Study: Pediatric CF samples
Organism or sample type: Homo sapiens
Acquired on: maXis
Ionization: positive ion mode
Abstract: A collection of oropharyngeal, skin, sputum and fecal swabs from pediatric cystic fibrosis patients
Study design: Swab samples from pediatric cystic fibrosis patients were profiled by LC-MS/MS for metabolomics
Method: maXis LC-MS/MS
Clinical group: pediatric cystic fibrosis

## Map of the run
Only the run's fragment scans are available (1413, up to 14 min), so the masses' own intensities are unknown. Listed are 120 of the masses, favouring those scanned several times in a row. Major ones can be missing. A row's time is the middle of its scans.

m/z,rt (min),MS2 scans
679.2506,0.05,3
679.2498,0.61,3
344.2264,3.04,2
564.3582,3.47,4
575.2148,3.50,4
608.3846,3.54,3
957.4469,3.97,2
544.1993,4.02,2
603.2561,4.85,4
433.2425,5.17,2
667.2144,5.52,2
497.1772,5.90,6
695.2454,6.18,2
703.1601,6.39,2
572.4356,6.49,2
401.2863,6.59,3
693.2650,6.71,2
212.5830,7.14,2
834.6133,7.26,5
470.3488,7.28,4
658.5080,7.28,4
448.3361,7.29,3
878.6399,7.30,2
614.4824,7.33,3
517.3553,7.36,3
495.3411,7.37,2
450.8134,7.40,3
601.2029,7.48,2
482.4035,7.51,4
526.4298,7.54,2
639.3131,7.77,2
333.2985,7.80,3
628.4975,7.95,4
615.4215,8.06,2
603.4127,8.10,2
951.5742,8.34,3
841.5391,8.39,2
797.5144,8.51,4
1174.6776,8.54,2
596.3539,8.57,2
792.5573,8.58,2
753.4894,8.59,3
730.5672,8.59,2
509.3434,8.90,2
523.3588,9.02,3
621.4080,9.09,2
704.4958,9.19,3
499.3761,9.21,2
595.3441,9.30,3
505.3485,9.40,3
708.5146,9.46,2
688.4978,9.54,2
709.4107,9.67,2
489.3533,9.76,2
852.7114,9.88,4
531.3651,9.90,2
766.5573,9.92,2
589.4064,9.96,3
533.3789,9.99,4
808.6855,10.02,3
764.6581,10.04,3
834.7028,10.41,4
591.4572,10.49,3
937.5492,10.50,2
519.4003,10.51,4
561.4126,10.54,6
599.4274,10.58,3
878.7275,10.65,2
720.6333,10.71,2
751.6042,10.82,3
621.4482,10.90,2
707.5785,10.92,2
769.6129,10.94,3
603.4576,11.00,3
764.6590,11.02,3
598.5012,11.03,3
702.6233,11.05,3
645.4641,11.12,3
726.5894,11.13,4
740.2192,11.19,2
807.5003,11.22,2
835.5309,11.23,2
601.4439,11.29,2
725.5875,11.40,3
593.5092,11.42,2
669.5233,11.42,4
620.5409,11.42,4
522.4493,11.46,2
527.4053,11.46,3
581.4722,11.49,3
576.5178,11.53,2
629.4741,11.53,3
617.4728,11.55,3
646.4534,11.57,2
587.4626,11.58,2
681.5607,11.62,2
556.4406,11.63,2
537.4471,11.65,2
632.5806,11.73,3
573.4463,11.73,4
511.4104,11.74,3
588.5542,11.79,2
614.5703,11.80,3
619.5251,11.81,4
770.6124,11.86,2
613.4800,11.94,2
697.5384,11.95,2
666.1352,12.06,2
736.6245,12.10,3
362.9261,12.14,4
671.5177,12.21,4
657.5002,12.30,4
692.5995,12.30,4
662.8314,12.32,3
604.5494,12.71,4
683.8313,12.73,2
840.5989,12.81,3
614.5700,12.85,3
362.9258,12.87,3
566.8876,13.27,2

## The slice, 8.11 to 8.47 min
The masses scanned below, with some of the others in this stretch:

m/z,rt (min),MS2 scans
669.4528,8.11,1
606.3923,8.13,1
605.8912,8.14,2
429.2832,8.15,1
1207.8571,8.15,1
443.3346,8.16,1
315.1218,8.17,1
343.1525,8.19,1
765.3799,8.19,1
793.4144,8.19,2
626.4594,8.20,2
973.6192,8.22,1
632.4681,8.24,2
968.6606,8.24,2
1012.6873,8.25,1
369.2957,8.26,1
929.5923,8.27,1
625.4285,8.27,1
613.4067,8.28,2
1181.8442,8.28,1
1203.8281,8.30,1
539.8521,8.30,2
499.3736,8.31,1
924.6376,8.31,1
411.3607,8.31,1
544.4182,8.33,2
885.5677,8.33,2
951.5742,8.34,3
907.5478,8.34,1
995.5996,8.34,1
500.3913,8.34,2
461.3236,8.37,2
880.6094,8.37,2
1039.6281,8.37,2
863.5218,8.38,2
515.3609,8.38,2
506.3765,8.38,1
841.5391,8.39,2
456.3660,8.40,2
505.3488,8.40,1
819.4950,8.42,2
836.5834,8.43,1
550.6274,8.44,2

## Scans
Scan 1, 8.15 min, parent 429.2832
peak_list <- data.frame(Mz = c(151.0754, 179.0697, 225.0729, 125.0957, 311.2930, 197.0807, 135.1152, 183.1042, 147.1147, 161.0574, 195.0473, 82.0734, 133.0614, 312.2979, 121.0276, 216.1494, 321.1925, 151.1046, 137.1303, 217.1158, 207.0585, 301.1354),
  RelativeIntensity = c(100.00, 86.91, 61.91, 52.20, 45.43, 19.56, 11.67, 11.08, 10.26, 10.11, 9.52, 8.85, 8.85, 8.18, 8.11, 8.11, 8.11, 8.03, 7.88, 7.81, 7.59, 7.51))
Ion formula probably C23H41O7+. Another ion of the same compound would help confirm this. Confidence 0.52.
Fragment ions:
  121.0276 C7H5O2+
  125.0957 C8H13O+
  151.0754 C9H11O2+
  179.0697 C10H11O3+
  197.0807 C10H13O4+
  311.2930 C20H39O2+

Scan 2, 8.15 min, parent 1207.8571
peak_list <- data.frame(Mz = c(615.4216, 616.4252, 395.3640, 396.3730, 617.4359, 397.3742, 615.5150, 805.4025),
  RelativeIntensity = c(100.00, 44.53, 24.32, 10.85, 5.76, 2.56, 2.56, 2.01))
Ion formula probably C70H120NaO14+. Much of the strong signal is not assigned to this ion.

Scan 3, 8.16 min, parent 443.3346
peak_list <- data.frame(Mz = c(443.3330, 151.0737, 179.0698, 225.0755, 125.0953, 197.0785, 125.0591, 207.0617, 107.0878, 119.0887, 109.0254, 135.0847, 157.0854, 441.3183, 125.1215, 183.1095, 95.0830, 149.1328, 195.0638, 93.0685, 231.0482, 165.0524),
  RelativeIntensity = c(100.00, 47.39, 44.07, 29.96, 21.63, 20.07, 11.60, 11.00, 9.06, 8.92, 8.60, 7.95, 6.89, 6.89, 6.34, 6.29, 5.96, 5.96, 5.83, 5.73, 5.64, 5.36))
By mass alone: 157.0854 C8H13O3+, 149.1328 C11H17+. No confident formula. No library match.

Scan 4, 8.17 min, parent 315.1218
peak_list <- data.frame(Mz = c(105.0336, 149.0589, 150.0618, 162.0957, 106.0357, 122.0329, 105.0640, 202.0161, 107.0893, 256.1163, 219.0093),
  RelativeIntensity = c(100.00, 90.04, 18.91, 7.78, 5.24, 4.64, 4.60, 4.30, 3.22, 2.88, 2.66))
Tentatively Diethylene glycol dibenzoate, O=C(OCCOCCOC(=O)c1ccccc1)c1ccccc1 (C18H18O5, [M+H]+). Confidence 0.68. Likely class: Benzene and substituted derivatives. A better scan would help confirm this.
Ranked candidates for C18H18O5 [M+H]+:
  Diethylene glycol dibenzoate, O=C(OCCOCCOC(=O)c1ccccc1)c1ccccc1, p=68%
  not listed, p=32%
Fragment ions:
  105.0336 C7H5O+
  149.0589 C9H9O2+

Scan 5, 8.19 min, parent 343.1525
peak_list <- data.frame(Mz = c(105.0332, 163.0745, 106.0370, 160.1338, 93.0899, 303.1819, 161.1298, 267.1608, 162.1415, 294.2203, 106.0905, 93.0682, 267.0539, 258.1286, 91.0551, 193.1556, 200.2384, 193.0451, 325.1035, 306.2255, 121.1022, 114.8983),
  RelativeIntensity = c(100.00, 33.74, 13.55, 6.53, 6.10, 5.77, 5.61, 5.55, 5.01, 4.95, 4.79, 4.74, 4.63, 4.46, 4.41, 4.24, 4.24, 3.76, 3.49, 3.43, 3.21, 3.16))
Tentatively Di(propylene glycol) dibenzoate, CC(COCC(C)OC(=O)c1ccccc1)OC(=O)c1ccccc1 (C20H22O5, [M+H]+). Confidence 0.56. Likely class: Benzene and substituted derivatives.
Ranked candidates for C20H22O5 [M+H]+:
  Di(propylene glycol) dibenzoate, CC(COCC(C)OC(=O)c1ccccc1)OC(=O)c1ccccc1, p=56%
  3-(2-benzoyloxypropoxy)propyl benzoate, CC(COCCCOC(=O)c1ccccc1)OC(=O)c1ccccc1, p=12%
  2-(2-benzoyloxypropoxy)propyl benzoate, CC(COC(=O)c1ccccc1)OCC(C)OC(=O)c1ccccc1, p=12%
  not listed, p=20%
Fragment ions:
  105.0332 C7H5O+
  163.0745 C10H11O2+

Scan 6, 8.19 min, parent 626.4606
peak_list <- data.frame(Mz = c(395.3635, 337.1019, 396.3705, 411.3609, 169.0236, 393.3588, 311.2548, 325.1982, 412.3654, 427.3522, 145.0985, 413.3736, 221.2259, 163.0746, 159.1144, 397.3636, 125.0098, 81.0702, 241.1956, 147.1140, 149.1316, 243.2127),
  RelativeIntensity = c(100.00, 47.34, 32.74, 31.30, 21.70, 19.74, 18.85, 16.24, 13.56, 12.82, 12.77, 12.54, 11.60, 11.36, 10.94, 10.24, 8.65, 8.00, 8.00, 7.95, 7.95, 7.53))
Ion formula probably C35H64NO8+. A better scan would help confirm this.

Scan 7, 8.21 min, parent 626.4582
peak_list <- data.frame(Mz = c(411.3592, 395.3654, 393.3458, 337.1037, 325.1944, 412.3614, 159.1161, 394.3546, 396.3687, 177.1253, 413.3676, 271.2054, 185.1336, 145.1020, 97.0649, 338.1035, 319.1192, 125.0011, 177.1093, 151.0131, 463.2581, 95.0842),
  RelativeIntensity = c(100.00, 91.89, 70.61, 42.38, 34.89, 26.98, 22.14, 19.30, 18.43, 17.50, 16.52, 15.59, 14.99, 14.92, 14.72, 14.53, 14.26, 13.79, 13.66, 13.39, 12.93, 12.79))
Ion formula probably C35H64NO8+. A better scan would help confirm this.

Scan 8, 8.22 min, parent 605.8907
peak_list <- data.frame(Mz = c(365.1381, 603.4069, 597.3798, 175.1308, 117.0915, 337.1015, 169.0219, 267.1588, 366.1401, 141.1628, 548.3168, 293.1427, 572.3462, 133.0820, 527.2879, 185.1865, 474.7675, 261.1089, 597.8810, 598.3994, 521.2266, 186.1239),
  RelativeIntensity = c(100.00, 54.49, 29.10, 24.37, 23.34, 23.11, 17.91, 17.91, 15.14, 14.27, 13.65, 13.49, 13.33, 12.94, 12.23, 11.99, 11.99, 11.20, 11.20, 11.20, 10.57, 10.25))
By mass alone: 141.1628 C10H21+, 117.0915 C6H13O2+. No confident formula. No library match.

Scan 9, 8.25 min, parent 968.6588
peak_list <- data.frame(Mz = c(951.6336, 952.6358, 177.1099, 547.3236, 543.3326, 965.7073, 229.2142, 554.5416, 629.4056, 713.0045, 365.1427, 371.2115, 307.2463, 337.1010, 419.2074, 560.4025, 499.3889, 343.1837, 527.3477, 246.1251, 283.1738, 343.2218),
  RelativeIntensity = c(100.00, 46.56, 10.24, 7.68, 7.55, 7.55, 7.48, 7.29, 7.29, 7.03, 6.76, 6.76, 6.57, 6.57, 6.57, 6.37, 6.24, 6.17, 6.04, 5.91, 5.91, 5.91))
Ion formula probably C45H86N13O10+. Confidence 0.58.
Fragment ions:
  307.2463 C16H35O5+
  554.5416 C37H68N3+
  951.6336 C45H83N12O10+ loss of NH3

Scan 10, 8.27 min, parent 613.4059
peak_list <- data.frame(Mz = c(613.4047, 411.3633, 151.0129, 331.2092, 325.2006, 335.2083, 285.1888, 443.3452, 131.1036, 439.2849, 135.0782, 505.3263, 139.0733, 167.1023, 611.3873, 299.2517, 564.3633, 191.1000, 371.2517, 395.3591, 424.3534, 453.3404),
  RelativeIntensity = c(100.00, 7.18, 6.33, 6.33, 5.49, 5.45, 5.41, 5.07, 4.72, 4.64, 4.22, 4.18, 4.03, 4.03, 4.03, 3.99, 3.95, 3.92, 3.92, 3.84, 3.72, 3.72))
Ion formula probably C35H58NaO7+. A better scan would help confirm this.

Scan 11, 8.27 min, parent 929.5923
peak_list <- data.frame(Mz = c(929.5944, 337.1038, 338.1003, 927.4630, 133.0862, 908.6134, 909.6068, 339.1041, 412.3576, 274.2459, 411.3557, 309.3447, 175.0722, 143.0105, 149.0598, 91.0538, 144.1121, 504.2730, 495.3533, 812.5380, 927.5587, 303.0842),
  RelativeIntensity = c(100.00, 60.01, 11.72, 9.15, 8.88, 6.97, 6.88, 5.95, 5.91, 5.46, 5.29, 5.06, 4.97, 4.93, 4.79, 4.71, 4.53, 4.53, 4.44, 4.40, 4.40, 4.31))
By mass alone: 144.1121 C6H14N3O+, 133.0862 C6H13O3+, 91.0538 C7H7+. No confident formula. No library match.

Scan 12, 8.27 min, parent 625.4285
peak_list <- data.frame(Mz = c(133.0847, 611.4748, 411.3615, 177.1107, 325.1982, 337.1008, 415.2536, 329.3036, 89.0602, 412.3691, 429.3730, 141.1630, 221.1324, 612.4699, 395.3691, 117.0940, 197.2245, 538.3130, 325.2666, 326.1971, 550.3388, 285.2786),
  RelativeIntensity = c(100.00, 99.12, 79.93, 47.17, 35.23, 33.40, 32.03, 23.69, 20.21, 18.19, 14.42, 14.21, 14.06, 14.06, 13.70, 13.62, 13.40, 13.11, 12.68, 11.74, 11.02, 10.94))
Ion formula probably C35H61O9+. Confidence 0.63.
Fragment ions:
  141.1630 C10H21+
  221.1324 C17H17+
  285.2786 C18H37O2+
  329.3036 C20H41O3+
  411.3615 C29H47O+
  412.3691 C29H48O+•
  429.3730 C29H49O2+

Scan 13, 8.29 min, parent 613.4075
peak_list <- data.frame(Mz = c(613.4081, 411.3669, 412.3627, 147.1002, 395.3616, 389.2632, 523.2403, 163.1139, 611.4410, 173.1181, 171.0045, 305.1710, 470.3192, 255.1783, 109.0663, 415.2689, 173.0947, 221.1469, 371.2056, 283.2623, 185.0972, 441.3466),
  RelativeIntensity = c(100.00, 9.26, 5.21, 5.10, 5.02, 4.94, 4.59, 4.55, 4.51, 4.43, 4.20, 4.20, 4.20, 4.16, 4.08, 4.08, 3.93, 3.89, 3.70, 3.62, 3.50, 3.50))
Ion formula probably C35H58NaO7+. A better scan would help confirm this.

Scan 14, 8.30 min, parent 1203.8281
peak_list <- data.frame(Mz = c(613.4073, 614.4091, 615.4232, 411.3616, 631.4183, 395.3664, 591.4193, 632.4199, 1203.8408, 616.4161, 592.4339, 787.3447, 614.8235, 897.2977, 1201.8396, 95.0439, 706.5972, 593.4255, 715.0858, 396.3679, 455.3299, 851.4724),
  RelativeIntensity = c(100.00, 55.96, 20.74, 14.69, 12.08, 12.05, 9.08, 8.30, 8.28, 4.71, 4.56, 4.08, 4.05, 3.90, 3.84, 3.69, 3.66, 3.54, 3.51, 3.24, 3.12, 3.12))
Ion formula probably C70H116NaO14+. Another ion of the same compound would help confirm this. Much of the strong signal is not assigned to this ion.

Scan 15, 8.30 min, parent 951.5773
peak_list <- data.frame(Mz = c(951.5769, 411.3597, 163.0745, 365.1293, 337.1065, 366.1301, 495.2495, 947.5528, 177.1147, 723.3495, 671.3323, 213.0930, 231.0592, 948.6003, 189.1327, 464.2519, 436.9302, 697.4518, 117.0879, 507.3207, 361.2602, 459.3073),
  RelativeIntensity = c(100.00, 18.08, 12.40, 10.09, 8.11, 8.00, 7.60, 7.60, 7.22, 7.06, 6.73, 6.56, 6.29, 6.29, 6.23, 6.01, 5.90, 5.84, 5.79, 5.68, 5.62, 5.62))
No confident formula. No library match.

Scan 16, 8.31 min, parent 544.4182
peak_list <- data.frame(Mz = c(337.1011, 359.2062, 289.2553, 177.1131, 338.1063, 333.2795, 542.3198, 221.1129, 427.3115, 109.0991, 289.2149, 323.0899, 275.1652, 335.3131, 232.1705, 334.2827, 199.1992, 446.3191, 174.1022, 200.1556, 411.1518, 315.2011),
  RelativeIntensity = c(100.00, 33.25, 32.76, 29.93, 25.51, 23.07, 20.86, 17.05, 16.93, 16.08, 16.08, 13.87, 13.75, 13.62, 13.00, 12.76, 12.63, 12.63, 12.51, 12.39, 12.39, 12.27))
Ion formula probably C30H58NO7+. A better scan would help confirm this. Much of the strong signal is not assigned to this ion.

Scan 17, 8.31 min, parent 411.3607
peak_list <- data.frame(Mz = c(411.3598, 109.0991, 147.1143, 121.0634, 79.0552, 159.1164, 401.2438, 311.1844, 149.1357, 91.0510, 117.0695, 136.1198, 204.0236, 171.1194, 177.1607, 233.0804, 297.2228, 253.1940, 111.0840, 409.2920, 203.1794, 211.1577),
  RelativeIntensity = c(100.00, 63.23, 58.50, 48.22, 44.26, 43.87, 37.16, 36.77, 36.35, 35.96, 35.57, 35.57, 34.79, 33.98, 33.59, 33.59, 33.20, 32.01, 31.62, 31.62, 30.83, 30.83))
Ion formula probably C29H47O+. A better scan would help confirm this. Much of the strong signal is not assigned to this ion.

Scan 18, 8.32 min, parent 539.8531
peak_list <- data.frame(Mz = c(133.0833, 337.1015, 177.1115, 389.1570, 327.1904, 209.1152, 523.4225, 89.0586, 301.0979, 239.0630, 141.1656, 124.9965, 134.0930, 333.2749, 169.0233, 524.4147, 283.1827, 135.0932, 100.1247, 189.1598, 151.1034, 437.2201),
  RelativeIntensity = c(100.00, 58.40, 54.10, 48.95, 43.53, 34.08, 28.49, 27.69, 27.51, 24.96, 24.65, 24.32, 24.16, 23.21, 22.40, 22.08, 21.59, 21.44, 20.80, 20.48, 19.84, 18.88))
By mass alone: 169.0233 C6H5N2O4+, 89.0586 C4H9O2+. No confident formula. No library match.

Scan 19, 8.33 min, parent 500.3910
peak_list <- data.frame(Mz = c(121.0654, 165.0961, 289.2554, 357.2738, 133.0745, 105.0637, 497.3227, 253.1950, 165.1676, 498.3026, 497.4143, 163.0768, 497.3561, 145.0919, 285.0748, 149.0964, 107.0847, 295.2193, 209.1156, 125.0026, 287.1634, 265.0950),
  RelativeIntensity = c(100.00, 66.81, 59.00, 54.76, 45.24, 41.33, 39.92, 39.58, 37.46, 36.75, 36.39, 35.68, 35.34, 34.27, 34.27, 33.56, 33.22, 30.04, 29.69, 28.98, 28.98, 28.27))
Ion formula probably C28H54NO6+. A better scan would help confirm this.

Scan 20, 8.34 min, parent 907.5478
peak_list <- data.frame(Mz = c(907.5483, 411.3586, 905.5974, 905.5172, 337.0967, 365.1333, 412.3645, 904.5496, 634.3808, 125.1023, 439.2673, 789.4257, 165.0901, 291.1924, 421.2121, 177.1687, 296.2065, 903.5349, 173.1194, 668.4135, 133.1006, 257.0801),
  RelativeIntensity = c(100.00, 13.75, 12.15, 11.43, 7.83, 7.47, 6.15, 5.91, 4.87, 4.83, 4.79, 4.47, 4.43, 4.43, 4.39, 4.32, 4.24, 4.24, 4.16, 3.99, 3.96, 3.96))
By mass alone: 133.1006 C10H13+. No confident formula. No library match.

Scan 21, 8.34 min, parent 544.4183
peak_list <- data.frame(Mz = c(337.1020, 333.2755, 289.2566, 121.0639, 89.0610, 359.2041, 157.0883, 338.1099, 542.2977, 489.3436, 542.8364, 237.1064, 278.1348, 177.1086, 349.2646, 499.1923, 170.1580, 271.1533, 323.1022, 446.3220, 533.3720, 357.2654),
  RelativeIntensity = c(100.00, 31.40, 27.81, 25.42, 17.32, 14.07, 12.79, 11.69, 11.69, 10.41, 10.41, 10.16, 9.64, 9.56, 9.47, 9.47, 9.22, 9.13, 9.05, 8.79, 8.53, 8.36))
Ion formula probably C30H58NO7+. Much of the strong signal is not assigned to this ion.

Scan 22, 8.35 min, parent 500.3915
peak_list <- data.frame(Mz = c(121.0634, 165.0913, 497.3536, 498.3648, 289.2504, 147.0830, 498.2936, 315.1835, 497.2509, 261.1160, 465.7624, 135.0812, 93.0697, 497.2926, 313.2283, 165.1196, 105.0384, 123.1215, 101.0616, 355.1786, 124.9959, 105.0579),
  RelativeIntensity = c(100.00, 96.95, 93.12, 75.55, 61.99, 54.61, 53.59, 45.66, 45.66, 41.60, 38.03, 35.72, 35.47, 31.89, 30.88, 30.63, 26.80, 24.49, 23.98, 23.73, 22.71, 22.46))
Ion formula probably C28H54NO6+. A better scan would help confirm this.

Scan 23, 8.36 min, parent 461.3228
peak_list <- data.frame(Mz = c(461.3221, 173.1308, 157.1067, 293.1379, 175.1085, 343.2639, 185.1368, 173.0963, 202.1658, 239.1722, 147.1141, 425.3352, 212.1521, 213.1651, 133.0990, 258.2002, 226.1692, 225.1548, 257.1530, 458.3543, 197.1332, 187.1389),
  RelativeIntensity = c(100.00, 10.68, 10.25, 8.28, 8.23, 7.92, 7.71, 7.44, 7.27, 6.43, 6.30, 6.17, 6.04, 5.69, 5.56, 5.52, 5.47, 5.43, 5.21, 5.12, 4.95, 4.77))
Ion formula probably C28H45O5+. A better scan would help confirm this.

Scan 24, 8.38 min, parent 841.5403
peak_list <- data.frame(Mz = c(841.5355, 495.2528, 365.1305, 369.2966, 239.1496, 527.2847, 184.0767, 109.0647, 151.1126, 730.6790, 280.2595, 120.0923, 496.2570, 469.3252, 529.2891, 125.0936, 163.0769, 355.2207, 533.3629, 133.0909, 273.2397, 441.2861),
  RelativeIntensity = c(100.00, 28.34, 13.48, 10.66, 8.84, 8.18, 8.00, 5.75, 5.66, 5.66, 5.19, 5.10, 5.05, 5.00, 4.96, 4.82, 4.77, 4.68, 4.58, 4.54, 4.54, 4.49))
By mass alone: 109.0647 C7H9O+. No confident formula. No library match.

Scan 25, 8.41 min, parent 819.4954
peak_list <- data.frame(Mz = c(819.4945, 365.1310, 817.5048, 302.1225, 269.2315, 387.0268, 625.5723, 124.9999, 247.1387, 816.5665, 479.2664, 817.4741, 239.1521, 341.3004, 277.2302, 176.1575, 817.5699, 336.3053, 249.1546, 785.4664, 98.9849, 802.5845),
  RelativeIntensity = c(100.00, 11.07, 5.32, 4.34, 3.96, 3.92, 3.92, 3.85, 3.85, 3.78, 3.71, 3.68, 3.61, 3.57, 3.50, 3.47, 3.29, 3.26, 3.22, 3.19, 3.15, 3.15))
No confident formula. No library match.

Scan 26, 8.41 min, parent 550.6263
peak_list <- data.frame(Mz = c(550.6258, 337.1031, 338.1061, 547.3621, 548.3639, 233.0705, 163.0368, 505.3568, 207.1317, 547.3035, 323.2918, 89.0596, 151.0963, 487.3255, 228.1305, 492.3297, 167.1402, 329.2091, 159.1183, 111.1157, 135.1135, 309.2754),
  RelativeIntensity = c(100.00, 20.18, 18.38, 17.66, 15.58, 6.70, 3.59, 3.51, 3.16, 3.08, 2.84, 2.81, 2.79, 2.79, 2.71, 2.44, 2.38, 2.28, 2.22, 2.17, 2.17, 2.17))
Ion formula probably C38H80N+.

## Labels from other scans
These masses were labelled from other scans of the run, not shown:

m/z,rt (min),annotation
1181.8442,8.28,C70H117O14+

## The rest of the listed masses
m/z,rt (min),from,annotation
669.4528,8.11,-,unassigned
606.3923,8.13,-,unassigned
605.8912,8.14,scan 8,unassigned
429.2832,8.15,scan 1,tentatively C23H41O7+
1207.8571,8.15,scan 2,tentatively C70H120NaO14+ (the spectrum may be mixed)
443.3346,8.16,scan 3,unassigned
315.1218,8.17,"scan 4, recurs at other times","tentatively Diethylene glycol dibenzoate, C18H18O5 [M+H]+, usually a lab contaminant (perhaps background, or a peak's tail)"
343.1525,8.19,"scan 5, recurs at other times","tentatively Di(propylene glycol) dibenzoate, C20H22O5 [M+H]+, usually a lab contaminant (perhaps background, or a peak's tail)"
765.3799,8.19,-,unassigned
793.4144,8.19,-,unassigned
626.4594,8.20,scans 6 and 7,tentatively C35H64NO8+
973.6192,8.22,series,"likely a PEG-type polymer or detergent, in a series 44.026 Da apart in neutral mass"
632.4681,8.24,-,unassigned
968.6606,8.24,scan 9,tentatively C45H86N13O10+
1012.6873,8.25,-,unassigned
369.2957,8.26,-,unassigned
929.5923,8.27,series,"likely a PEG-type polymer or detergent, in a series 44.026 Da apart in neutral mass"
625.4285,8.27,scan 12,tentatively C35H61O9+
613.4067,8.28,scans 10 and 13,tentatively C35H58NaO7+
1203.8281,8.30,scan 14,tentatively C70H116NaO14+ (the spectrum may be mixed)
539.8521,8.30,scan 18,unassigned
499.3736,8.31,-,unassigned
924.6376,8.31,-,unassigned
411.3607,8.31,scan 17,tentatively C29H47O+ (the spectrum may be mixed)
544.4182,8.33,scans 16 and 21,tentatively C30H58NO7+ (the spectrum may be mixed)
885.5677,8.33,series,"likely a PEG-type polymer or detergent, in a series 44.026 Da apart in neutral mass"
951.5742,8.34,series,"likely a PEG-type polymer or detergent, in a series 44.026 Da apart in neutral mass"
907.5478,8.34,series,"likely a PEG-type polymer or detergent, in a series 44.026 Da apart in neutral mass"
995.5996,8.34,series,"likely a PEG-type polymer or detergent, in a series 44.026 Da apart in neutral mass"
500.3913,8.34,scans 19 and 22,tentatively C28H54NO6+
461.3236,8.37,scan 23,tentatively C28H45O5+
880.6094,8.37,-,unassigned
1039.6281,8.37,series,"likely a PEG-type polymer or detergent, in a series 44.026 Da apart in neutral mass"
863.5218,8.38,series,"likely a PEG-type polymer or detergent, in a series 44.026 Da apart in neutral mass"
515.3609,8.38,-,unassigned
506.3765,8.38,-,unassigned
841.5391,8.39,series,"likely a PEG-type polymer or detergent, in a series 44.026 Da apart in neutral mass"
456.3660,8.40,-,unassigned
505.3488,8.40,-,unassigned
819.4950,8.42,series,"likely a PEG-type polymer or detergent, in a series 44.026 Da apart in neutral mass"
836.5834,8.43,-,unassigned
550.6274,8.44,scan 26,tentatively C38H80N+